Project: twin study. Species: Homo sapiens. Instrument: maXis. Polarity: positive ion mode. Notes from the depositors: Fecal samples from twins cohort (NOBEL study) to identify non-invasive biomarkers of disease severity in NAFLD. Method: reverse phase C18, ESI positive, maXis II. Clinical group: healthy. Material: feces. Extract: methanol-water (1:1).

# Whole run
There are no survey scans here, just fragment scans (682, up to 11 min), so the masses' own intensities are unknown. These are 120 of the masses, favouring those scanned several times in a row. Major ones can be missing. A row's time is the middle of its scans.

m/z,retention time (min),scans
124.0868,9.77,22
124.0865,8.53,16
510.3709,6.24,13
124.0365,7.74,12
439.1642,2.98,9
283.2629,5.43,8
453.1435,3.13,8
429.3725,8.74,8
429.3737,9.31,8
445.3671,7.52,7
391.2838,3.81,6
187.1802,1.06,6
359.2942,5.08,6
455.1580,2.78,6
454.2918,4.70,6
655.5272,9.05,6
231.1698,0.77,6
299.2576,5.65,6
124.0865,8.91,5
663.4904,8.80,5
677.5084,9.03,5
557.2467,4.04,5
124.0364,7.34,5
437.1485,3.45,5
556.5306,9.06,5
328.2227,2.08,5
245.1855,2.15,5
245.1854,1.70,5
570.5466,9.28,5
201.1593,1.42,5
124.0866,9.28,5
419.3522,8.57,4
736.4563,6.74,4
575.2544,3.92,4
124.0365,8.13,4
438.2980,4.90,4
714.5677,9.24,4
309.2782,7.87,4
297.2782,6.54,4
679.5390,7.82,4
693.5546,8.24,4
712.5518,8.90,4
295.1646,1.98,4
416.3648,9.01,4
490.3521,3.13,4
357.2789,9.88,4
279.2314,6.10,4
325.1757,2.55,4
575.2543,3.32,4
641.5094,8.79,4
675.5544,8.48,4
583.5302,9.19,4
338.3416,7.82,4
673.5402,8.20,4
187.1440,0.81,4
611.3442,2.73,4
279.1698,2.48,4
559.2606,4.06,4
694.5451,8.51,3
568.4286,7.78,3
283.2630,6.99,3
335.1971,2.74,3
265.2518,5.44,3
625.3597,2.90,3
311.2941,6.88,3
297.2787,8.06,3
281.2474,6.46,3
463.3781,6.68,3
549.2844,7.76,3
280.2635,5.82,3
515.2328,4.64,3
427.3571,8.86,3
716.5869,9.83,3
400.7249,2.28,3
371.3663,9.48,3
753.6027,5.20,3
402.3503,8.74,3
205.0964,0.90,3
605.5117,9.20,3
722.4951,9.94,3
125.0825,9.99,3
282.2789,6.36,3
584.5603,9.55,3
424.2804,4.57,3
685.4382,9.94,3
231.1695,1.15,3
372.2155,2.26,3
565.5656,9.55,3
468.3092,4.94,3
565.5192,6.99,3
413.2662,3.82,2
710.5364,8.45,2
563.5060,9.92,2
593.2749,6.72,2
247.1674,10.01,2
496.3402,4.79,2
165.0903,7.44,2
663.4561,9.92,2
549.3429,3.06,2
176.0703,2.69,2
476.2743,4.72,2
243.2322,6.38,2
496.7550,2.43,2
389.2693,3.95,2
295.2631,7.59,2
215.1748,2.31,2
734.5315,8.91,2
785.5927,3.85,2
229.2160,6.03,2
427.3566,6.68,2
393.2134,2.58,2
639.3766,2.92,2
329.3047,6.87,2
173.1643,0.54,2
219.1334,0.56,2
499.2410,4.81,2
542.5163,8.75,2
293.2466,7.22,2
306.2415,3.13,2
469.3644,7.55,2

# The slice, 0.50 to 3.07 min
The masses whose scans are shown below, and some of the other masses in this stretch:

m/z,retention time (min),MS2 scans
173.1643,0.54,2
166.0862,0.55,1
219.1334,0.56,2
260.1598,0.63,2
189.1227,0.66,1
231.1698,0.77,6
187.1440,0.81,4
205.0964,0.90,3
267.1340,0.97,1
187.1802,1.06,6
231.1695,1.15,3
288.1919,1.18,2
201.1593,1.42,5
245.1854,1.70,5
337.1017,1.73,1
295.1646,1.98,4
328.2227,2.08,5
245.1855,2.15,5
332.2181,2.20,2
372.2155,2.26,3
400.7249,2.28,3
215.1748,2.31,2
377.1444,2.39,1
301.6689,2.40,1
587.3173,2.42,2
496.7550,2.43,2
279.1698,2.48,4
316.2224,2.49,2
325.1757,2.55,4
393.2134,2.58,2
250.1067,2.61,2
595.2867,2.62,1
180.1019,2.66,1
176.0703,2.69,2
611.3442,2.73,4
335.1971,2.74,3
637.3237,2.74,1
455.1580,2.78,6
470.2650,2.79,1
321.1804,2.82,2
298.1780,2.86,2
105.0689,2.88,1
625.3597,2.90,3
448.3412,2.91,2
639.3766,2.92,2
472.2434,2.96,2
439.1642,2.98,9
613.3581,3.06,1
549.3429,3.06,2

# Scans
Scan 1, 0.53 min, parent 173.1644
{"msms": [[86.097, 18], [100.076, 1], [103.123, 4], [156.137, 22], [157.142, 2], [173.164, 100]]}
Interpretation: C9H21N2O+; most likely C9H20N2O as [M+H]+. No structure assigned.
Annotated peaks: 173.164 = C9H21N2O+ (precursor); 156.137 = C9H18NO+; 103.123 = C5H15N2+; 100.076 = C5H10NO+; 86.097 = C5H12N+

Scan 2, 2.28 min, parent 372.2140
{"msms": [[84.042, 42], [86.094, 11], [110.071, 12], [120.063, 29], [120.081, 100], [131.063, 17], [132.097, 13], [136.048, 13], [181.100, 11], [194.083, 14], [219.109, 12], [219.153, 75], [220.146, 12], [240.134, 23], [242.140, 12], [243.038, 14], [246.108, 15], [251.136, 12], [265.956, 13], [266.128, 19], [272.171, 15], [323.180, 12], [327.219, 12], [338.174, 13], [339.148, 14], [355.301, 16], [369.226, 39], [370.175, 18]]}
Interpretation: Small ions: 120.081 C8H10N+.

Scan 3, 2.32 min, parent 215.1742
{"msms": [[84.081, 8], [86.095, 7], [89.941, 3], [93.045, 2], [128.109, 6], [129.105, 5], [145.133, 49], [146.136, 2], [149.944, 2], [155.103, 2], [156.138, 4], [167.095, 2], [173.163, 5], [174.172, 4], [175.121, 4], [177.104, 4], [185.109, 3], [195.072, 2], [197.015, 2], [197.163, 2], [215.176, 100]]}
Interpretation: Ion formula probably C11H23N2O2+. Likely class: Carboxylic acids and derivatives. A better scan would help confirm this.
Annotated peaks: 215.176 = C11H23N2O2+ (precursor); 197.163 = C11H21N2O+; 156.138 = C9H18NO+; 145.133 = C7H17N2O+; 93.045 = C5H5N2+; 86.095 = C5H12N+; 84.081 = C5H10N+

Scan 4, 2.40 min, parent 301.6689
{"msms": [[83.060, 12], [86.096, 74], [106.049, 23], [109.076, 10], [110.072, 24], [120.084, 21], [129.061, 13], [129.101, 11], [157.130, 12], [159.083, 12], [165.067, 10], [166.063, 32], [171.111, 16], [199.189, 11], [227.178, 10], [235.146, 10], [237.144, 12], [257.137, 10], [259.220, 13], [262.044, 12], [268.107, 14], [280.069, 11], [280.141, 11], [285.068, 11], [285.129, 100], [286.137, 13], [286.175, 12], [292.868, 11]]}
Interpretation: Small ions: 86.096 C5H12N+, 83.060 C4H7N2+.

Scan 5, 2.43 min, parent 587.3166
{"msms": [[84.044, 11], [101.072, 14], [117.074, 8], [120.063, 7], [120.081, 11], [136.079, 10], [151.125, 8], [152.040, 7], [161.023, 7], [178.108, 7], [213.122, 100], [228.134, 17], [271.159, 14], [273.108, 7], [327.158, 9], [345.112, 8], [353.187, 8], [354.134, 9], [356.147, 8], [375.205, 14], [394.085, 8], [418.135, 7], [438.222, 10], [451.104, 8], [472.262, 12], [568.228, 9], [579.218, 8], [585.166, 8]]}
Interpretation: Small ions: 120.081 C8H10N+, 101.072 C4H9N2O+, 84.044 C4H6NO+.

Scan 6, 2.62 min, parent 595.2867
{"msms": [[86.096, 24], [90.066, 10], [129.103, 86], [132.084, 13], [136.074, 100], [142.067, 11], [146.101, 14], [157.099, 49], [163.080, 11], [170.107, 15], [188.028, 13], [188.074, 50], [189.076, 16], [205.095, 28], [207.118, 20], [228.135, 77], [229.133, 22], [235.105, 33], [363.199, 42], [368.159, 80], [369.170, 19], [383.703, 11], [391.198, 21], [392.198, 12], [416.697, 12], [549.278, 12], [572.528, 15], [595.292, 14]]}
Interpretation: C30H39N6O7+; most likely C30H38N6O7 as [M+H]+. No structure assigned. Likely class: Polypeptides.
Annotated peaks: 595.292 = C30H39N6O7+ (precursor); 549.278 = C29H37N6O5+; 368.159 = C20H22N3O4+; 229.133 = C14H17N2O+; 136.074 = C6H8N4+•; 86.096 = C5H12N+

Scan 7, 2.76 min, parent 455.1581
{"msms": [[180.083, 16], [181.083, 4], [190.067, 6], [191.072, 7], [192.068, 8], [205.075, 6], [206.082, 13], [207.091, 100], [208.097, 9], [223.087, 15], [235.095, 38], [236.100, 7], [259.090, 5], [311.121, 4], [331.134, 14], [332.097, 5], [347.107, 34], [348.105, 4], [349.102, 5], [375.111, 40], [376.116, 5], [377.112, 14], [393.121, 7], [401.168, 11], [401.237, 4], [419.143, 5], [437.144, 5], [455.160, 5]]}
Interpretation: C22H24ClN6O3+; most likely C22H23ClN6O3 as [M+H]+. No structure assigned. Likely class: Azoles.
Structure candidates for C22H23ClN6O3 [M+H]+, most likely first: CC(O)CC(O)c1nc(Cl)c(CO)n1Cc1ccc(-c2ccccc2-c2nn[nH]n2)cc1 (in silico), p=0.17; not listed, p=0.83
Annotated peaks: 455.160 = C22H24ClN6O3+ (precursor); 437.144 = C22H22ClN6O2+; 401.168 = C22H21N6O2+; 393.121 = C20H18ClN6O+; 377.112 = C16H18ClN6O3+; 375.111 = C20H16ClN6+; 349.102 = C17H13N6O3+; 331.134 = C19H22ClNO2+•; 235.095 = C8H16ClN4O2+; 208.097 = C11H14NO3+; 207.091 = C14H11N2+; 206.082 = C11H12NO3+; 205.075 = C14H9N2+; 181.083 = C6H9N6O+

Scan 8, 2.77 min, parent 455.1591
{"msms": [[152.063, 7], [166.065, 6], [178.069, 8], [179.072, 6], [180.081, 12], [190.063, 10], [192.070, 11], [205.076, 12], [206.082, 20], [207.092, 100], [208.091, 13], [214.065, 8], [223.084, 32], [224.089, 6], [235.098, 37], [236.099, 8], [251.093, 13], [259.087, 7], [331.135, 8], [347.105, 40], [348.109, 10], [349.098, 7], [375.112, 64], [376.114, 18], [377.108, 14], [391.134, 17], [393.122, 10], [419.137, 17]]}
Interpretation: C22H24ClN6O3+; most likely C22H23ClN6O3 as [M+H]+. No structure assigned. Likely class: Azoles.
Structure candidates for C22H23ClN6O3 [M+H]+, most likely first: CC(O)CC(O)c1nc(Cl)c(CO)n1Cc1ccc(-c2ccccc2-c2nn[nH]n2)cc1 (in silico), p=0.17; not listed, p=0.83
Annotated peaks: 419.137 = C22H20ClN6O+; 393.122 = C20H18ClN6O+; 375.112 = C20H16ClN6+; 347.105 = C20H16ClN4+; 192.070 = C12H13Cl+•; 190.063 = C8H13ClNO2+; 180.081 = C13H10N+; 166.065 = C12H8N+

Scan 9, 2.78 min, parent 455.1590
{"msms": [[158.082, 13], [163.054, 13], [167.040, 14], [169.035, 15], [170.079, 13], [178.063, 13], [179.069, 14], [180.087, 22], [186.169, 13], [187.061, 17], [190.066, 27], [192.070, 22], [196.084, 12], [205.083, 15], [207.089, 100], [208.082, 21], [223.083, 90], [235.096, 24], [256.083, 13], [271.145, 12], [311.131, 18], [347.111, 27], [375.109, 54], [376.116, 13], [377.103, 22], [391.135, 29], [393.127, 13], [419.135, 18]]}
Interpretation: C22H24ClN6O3+; most likely C22H23ClN6O3 as [M+H]+. No structure assigned. Likely class: Azoles. A better scan would help confirm this.
Structure candidates for C22H23ClN6O3 [M+H]+, most likely first: CC(O)CC(O)c1nc(Cl)c(CO)n1Cc1ccc(-c2ccccc2-c2nn[nH]n2)cc1 (in silico), p=0.14; not listed, p=0.86
Annotated peaks: 419.135 = C22H20ClN6O+; 376.116 = C17H19ClN5O3+; 375.109 = C20H16ClN6+; 347.111 = C19H15N4O3+; 311.131 = C19H20ClN2+; 271.145 = C16H19N2O2+; 208.082 = C8H10N5O2+; 207.089 = C8H16ClN2O2+; 205.083 = C8H9N6O+; 196.084 = C6H15ClN3O2+; 192.070 = C12H13Cl+•; 187.061 = C9H7N4O+; 180.087 = C7H10N5O+; 178.063 = C7H13ClNO2+; 169.035 = C5H5N4O3+; 163.054 = C13H7+

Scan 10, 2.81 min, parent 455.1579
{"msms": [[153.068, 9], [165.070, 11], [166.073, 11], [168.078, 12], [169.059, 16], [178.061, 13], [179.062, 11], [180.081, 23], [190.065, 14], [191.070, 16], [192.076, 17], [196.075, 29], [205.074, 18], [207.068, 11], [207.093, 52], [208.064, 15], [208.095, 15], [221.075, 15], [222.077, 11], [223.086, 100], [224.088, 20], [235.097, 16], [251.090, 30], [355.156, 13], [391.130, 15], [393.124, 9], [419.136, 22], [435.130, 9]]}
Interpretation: Probably not a sample metabolite as such: calcium adduct ion, CaC15H33N3O8S+.

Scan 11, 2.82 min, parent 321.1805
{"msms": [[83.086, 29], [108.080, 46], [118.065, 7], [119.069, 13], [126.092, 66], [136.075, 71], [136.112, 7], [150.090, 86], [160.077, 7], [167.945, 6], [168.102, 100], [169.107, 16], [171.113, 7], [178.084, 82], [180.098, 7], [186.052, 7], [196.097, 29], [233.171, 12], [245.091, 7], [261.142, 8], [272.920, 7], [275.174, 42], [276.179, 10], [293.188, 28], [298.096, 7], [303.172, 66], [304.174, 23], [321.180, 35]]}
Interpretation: C17H25N2O4+; most likely C17H24N2O4 as [M+H]+. No structure assigned.
Annotated peaks: 321.180 = C17H25N2O4+ (precursor); 275.174 = C16H23N2O2+; 196.097 = C10H14NO3+; 168.102 = C9H14NO2+; 150.090 = C9H12NO+; 136.112 = C9H14N+; 136.075 = C8H10NO+; 126.092 = C7H12NO+; 118.065 = C8H8N+; 108.080 = C7H10N+; 83.086 = C6H11+

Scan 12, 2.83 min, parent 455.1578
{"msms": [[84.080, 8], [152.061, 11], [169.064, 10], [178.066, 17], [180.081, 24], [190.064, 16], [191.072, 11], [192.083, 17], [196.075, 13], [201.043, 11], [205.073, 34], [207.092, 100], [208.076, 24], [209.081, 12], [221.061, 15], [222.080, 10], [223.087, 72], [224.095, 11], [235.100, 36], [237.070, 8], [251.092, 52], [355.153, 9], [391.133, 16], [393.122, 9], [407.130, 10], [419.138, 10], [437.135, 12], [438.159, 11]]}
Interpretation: Ion formula probably C22H24ClN6O3+.
Annotated peaks: 419.138 = C22H20ClN6O+; 393.122 = C20H18ClN6O+; 235.100 = C13H16ClN2+; 224.095 = C11H15ClN3+; 222.080 = C13H15ClO+•; 221.061 = C12H12ClNO+•; 208.076 = C14H10NO+; 205.073 = C8H14ClN2O2+; 196.075 = C13H10NO+; 191.072 = C14H9N+•; 190.064 = C14H8N+; 180.081 = C13H10N+; 178.066 = C13H8N+; 169.064 = C12H9O+; 152.061 = C12H8+•; 84.080 = C5H10N+

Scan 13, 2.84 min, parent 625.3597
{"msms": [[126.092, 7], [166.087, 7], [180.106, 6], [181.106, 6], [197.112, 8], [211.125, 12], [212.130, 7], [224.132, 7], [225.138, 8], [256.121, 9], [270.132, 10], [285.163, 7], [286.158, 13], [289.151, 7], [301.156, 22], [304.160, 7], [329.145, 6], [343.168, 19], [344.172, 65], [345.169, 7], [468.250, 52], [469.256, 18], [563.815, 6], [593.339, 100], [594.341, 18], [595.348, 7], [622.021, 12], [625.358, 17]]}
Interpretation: C34H49N4O7+; most likely C34H48N4O7 as [M+H]+. No structure assigned. Likely class: Tetrapyrroles and derivatives.
Annotated peaks: 625.358 = C34H49N4O7+ (precursor); 595.348 = C33H47N4O6+; 344.172 = C19H24N2O4+•; 343.168 = C24H23O2+; 329.145 = C13H21N4O6+; 285.163 = C22H21+; 270.132 = C13H20NO5+; 225.138 = C15H17N2+; 197.112 = C6H17N2O5+; 181.106 = C7H17O5+

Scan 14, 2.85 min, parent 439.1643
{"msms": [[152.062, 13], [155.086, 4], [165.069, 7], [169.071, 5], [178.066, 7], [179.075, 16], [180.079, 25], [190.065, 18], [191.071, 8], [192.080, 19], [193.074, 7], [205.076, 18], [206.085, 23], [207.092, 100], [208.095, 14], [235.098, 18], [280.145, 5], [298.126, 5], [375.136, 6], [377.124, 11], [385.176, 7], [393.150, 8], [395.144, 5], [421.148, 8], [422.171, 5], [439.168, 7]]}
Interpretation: [M+H]+ of C22H23ClN6O2; a weak lead is CC(O)CCc1nc(Cl)c(CO)n1Cc1ccc(-c2ccccc2-c2nn[nH]n2)cc1 or something close to it.
Structure candidates for C22H23ClN6O2 [M+H]+, most likely first: CC(O)CCc1nc(Cl)c(CO)n1Cc1ccc(-c2ccccc2-c2nn[nH]n2)cc1, p=0.41; CCCC(O)c1nc(Cl)c(CO)n1Cc1ccc(-c2ccccc2-c2nn[nH]n2)cc1, p=0.06; not listed, p=0.53
Annotated peaks: 439.168 = C22H24ClN6O2+ (precursor); 385.176 = C22H21N6O+; 377.124 = C20H18ClN6+; 206.085 = C13H15Cl+•; 192.080 = C14H10N+; 190.065 = C14H8N+; 180.079 = C7H15ClNO2+; 178.066 = C13H8N+; 169.071 = C6H9N4O2+; 165.069 = C13H9+; 152.062 = C12H8+•

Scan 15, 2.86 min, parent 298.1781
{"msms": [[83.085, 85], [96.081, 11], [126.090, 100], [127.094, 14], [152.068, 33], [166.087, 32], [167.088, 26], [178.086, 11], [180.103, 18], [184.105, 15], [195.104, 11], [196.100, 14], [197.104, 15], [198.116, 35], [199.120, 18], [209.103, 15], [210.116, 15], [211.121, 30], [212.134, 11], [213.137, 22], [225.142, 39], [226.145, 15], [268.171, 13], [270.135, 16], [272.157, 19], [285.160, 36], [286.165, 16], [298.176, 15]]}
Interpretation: Ion formula probably C19H24NO2+. A better scan would help confirm this. Much of the strong signal is not assigned to this ion.

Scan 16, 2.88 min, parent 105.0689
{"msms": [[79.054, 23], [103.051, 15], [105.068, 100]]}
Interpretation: The ion is C8H9+.
Structure candidates for C8H10O [M+H-H2O]+, most likely first: 1-Phenylethanol, CC(O)c1ccccc1, p=0.37; 1-ethenylcyclohexa-2,4-dien-1-ol, C=CC1(O)C=CC=CC1, p=0.04; not listed, p=0.59
Annotated peaks: 105.068 = C8H9+ (precursor); 79.054 = C6H7+

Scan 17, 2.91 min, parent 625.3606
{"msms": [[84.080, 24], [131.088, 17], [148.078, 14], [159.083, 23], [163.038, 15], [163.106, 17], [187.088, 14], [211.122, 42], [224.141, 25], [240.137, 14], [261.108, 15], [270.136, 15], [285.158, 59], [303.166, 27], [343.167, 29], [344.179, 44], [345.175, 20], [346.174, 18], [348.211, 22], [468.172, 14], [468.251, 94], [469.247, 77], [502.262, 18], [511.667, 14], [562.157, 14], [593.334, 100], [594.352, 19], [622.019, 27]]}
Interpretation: C34H49N4O7+; most likely C34H48N4O7 as [M+H]+. No structure assigned. Likely class: Tetrapyrroles and derivatives. A better scan would help confirm this.
Annotated peaks: 593.334 = C33H45N4O6+; 469.247 = C27H35NO6+•; 468.172 = C24H26N3O7+; 348.211 = C15H30N3O6+; 346.174 = C18H24N3O4+; 345.175 = C14H25N4O6+; 344.179 = C15H26N3O6+; 343.167 = C24H23O2+; 303.166 = C12H23N4O5+; 285.158 = C17H21N2O2+; 270.136 = C16H18N2O2+•; 261.108 = C10H17N2O6+; 240.137 = C16H18NO+; 224.141 = C16H18N+; 211.122 = C14H15N2+; 163.106 = C6H15N2O3+; 163.038 = C9H7O3+; 84.080 = C5H10N+

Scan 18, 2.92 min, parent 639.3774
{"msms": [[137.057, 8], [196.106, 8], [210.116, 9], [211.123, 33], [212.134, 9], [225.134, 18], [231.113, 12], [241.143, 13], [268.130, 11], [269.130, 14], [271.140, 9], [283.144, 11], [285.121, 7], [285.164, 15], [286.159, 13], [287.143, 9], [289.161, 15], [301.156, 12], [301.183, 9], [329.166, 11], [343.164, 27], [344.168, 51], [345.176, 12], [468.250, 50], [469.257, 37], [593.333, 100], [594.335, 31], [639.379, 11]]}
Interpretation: C35H51N4O7+; most likely C35H50N4O7 as [M+H]+. No structure assigned. A better scan would help confirm this.
Annotated peaks: 639.379 = C35H51N4O7+ (precursor); 593.333 = C33H45N4O6+; 469.257 = C28H37O6+; 468.250 = C26H34N3O5+; 345.176 = C14H25N4O6+; 343.164 = C19H23N2O4+; 329.166 = C22H21N2O+; 301.156 = C22H21O+; 287.143 = C21H19O+; 285.121 = C16H17N2O3+; 283.144 = C17H19N2O2+; 271.140 = C11H19N4O4+; 269.130 = C21H17+; 231.113 = C13H15N2O2+; 211.123 = C14H15N2+

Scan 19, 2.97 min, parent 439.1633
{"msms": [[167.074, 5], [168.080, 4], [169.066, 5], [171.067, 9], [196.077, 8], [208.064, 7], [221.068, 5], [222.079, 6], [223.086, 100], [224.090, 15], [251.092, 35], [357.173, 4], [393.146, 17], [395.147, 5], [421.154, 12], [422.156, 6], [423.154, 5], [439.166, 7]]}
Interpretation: C22H24ClN6O2+; most likely C22H23ClN6O2 as [M+H]+. No structure assigned.
Annotated peaks: 439.166 = C22H24ClN6O2+ (precursor); 421.154 = C22H22ClN6O+; 251.092 = C14H11N4O+; 222.079 = C11H13ClN3+; 171.067 = C8H12ClN2+; 168.080 = C12H10N+

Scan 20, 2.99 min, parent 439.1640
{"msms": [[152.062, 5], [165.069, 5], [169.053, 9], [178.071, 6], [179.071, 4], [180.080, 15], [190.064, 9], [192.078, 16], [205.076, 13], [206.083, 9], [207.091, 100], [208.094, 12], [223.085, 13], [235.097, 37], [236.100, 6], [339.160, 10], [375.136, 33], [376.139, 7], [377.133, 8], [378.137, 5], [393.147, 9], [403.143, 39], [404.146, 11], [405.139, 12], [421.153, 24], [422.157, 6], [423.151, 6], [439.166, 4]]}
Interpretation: C22H24ClN6O2+; most likely C22H23ClN6O2 as [M+H]+. No structure assigned. Likely class: Azoles.
Structure candidates for C22H23ClN6O2 [M+H]+, most likely first: CC(O)CCc1nc(Cl)c(CO)n1Cc1ccc(-c2ccccc2-c2nn[nH]n2)cc1, p=0.19; CCCC(O)c1nc(Cl)c(CO)n1Cc1ccc(-c2ccccc2-c2nn[nH]n2)cc1, p=0.15; not listed, p=0.66
Annotated peaks: 439.166 = C22H24ClN6O2+ (precursor); 421.153 = C22H22ClN6O+; 403.143 = C22H20ClN6+; 223.085 = C14H11N2O+; 207.091 = C14H11N2+; 205.076 = C14H9N2+; 192.078 = C8H15ClNO2+; 190.064 = C14H8N+; 180.080 = C13H10N+; 178.071 = C7H8N5O+; 169.053 = C8H10ClN2+; 165.069 = C13H9+

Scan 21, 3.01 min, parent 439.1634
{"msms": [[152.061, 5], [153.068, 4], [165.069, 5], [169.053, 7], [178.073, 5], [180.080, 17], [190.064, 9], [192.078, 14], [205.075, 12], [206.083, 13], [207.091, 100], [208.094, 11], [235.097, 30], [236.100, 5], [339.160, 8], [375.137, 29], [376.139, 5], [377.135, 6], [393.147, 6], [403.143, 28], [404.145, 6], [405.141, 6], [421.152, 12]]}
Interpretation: C22H24ClN6O2+; most likely C22H23ClN6O2 as [M+H]+. No structure assigned. Likely class: Azoles.
Structure candidates for C22H23ClN6O2 [M+H]+, most likely first: CC(O)CCc1nc(Cl)c(CO)n1Cc1ccc(-c2ccccc2-c2nn[nH]n2)cc1, p=0.19; CCCC(O)c1nc(Cl)c(CO)n1Cc1ccc(-c2ccccc2-c2nn[nH]n2)cc1, p=0.15; not listed, p=0.66
Annotated peaks: 421.152 = C22H22ClN6O+; 403.143 = C22H20ClN6+; 235.097 = C14H11N4+; 207.091 = C14H11N2+; 206.083 = C14H10N2+•; 205.075 = C14H9N2+; 192.078 = C8H15ClNO2+; 190.064 = C14H8N+; 180.080 = C13H10N+; 178.073 = C6H13ClN3O+; 169.053 = C8H10ClN2+; 165.069 = C13H9+; 153.068 = C6H14ClO2+

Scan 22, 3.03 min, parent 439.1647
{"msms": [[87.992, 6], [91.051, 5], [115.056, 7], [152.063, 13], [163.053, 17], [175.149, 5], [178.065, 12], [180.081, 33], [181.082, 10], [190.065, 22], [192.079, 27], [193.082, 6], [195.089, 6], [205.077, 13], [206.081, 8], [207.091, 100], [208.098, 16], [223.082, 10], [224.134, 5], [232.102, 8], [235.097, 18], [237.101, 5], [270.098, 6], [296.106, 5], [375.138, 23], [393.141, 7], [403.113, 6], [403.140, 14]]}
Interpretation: C22H24ClN6O2+; most likely C22H23ClN6O2 as [M+H]+. No structure assigned.
Structure candidates for C22H23ClN6O2 [M+H]+, most likely first: CCCC(O)c1nc(Cl)c(CO)n1Cc1ccc(-c2ccccc2-c2nn[nH]n2)cc1, p=0.35; CCCCc1nc(Cl)c(C(O)O)n1Cc1ccc(-c2ccccc2-c2nn[nH]n2)cc1, p=0.14; CC(O)CCc1nc(Cl)c(CO)n1Cc1ccc(-c2ccccc2-c2nn[nH]n2)cc1, p=0.06; CCCCC1=NC(Cl)C(C(=O)O)N1Cc1ccc(-c2ccccc2-c2nn[nH]n2)cc1, p=0.03; not listed, p=0.42
Annotated peaks: 403.140 = C22H20ClN6+; 235.097 = C14H11N4+; 208.098 = C14H12N2+•; 207.091 = C14H11N2+; 205.077 = C13H14Cl+; 195.089 = C7H16ClN2O2+; 192.079 = C14H10N+; 190.065 = C14H8N+; 180.081 = C13H10N+; 178.065 = C13H8N+; 163.053 = C13H7+

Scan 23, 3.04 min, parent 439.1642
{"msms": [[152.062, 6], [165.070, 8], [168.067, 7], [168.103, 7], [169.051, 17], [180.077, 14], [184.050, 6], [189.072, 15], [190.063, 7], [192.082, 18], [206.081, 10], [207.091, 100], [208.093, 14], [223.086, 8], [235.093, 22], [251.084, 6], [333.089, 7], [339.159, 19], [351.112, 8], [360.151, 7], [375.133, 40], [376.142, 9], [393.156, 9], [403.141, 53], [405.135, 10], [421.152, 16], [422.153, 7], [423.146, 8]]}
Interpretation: C22H24ClN6O2+; most likely C22H23ClN6O2 as [M+H]+. No structure assigned. Likely class: Azoles.
Structure candidates for C22H23ClN6O2 [M+H]+, most likely first: CC(O)CCc1nc(Cl)c(CO)n1Cc1ccc(-c2ccccc2-c2nn[nH]n2)cc1, p=0.19; CCCC(O)c1nc(Cl)c(CO)n1Cc1ccc(-c2ccccc2-c2nn[nH]n2)cc1, p=0.15; not listed, p=0.66
Annotated peaks: 421.152 = C22H22ClN6O+; 405.135 = C22H20ClN5O+•; 403.141 = C22H20ClN6+; 393.156 = C21H22ClN6+; 375.133 = C17H20ClN6O2+; 351.112 = C18H16ClN6+; 333.089 = C19H14ClN4+; 235.093 = C9H11N6O2+; 223.086 = C14H11N2O+; 207.091 = C14H11N2+; 190.063 = C8H13ClNO2+; 184.050 = C10H6N3O+; 180.077 = C7H15ClNO2+; 169.051 = C9H5N4+; 165.070 = C13H9+

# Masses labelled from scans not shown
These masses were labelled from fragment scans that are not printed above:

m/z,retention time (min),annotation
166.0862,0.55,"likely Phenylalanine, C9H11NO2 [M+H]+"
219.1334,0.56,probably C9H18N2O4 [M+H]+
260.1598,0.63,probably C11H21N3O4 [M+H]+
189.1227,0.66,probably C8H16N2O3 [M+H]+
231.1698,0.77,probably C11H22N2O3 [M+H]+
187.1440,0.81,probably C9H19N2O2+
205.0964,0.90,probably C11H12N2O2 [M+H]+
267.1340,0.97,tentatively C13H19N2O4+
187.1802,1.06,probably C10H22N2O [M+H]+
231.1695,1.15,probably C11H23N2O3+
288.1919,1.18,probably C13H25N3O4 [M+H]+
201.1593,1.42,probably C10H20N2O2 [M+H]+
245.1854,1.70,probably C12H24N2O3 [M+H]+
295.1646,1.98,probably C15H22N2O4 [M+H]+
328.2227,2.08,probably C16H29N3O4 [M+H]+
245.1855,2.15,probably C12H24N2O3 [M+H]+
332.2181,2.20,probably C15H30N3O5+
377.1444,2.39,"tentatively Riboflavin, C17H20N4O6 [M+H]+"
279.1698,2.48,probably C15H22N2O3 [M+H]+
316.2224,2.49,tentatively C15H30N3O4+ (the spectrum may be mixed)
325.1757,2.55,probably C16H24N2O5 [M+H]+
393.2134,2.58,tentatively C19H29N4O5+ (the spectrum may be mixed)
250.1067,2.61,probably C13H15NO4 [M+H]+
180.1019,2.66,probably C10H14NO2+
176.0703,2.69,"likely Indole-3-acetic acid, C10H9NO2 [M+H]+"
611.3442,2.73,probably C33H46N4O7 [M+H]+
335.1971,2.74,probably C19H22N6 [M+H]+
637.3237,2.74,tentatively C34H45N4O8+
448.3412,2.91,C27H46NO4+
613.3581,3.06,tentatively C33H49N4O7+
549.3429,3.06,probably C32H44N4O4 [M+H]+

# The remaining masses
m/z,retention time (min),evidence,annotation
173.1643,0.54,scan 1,probably C9H20N2O [M+H]+
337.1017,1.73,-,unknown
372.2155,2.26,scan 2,unknown
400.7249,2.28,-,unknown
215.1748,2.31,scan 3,tentatively C11H23N2O2+
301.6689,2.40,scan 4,unknown
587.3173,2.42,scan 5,unknown
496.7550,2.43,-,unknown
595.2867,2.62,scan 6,probably C30H38N6O7 [M+H]+
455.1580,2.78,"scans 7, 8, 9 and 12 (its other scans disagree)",probably C22H23ClN6O3 [M+H]+
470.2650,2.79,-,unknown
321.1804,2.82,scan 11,probably C17H24N2O4 [M+H]+
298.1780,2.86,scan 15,tentatively C19H24NO2+ (the spectrum may be mixed)
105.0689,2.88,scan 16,C8H9+
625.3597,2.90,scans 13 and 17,probably C34H48N4O7 [M+H]+
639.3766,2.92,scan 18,probably C35H50N4O7 [M+H]+
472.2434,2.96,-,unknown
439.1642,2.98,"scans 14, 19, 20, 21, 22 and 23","tentatively CC(O)CCc1nc(Cl)c(CO)n1Cc1ccc(-c2ccccc2-c2nn[nH]n2)cc1 or an isomer, C22H23ClN6O2 [M+H]+"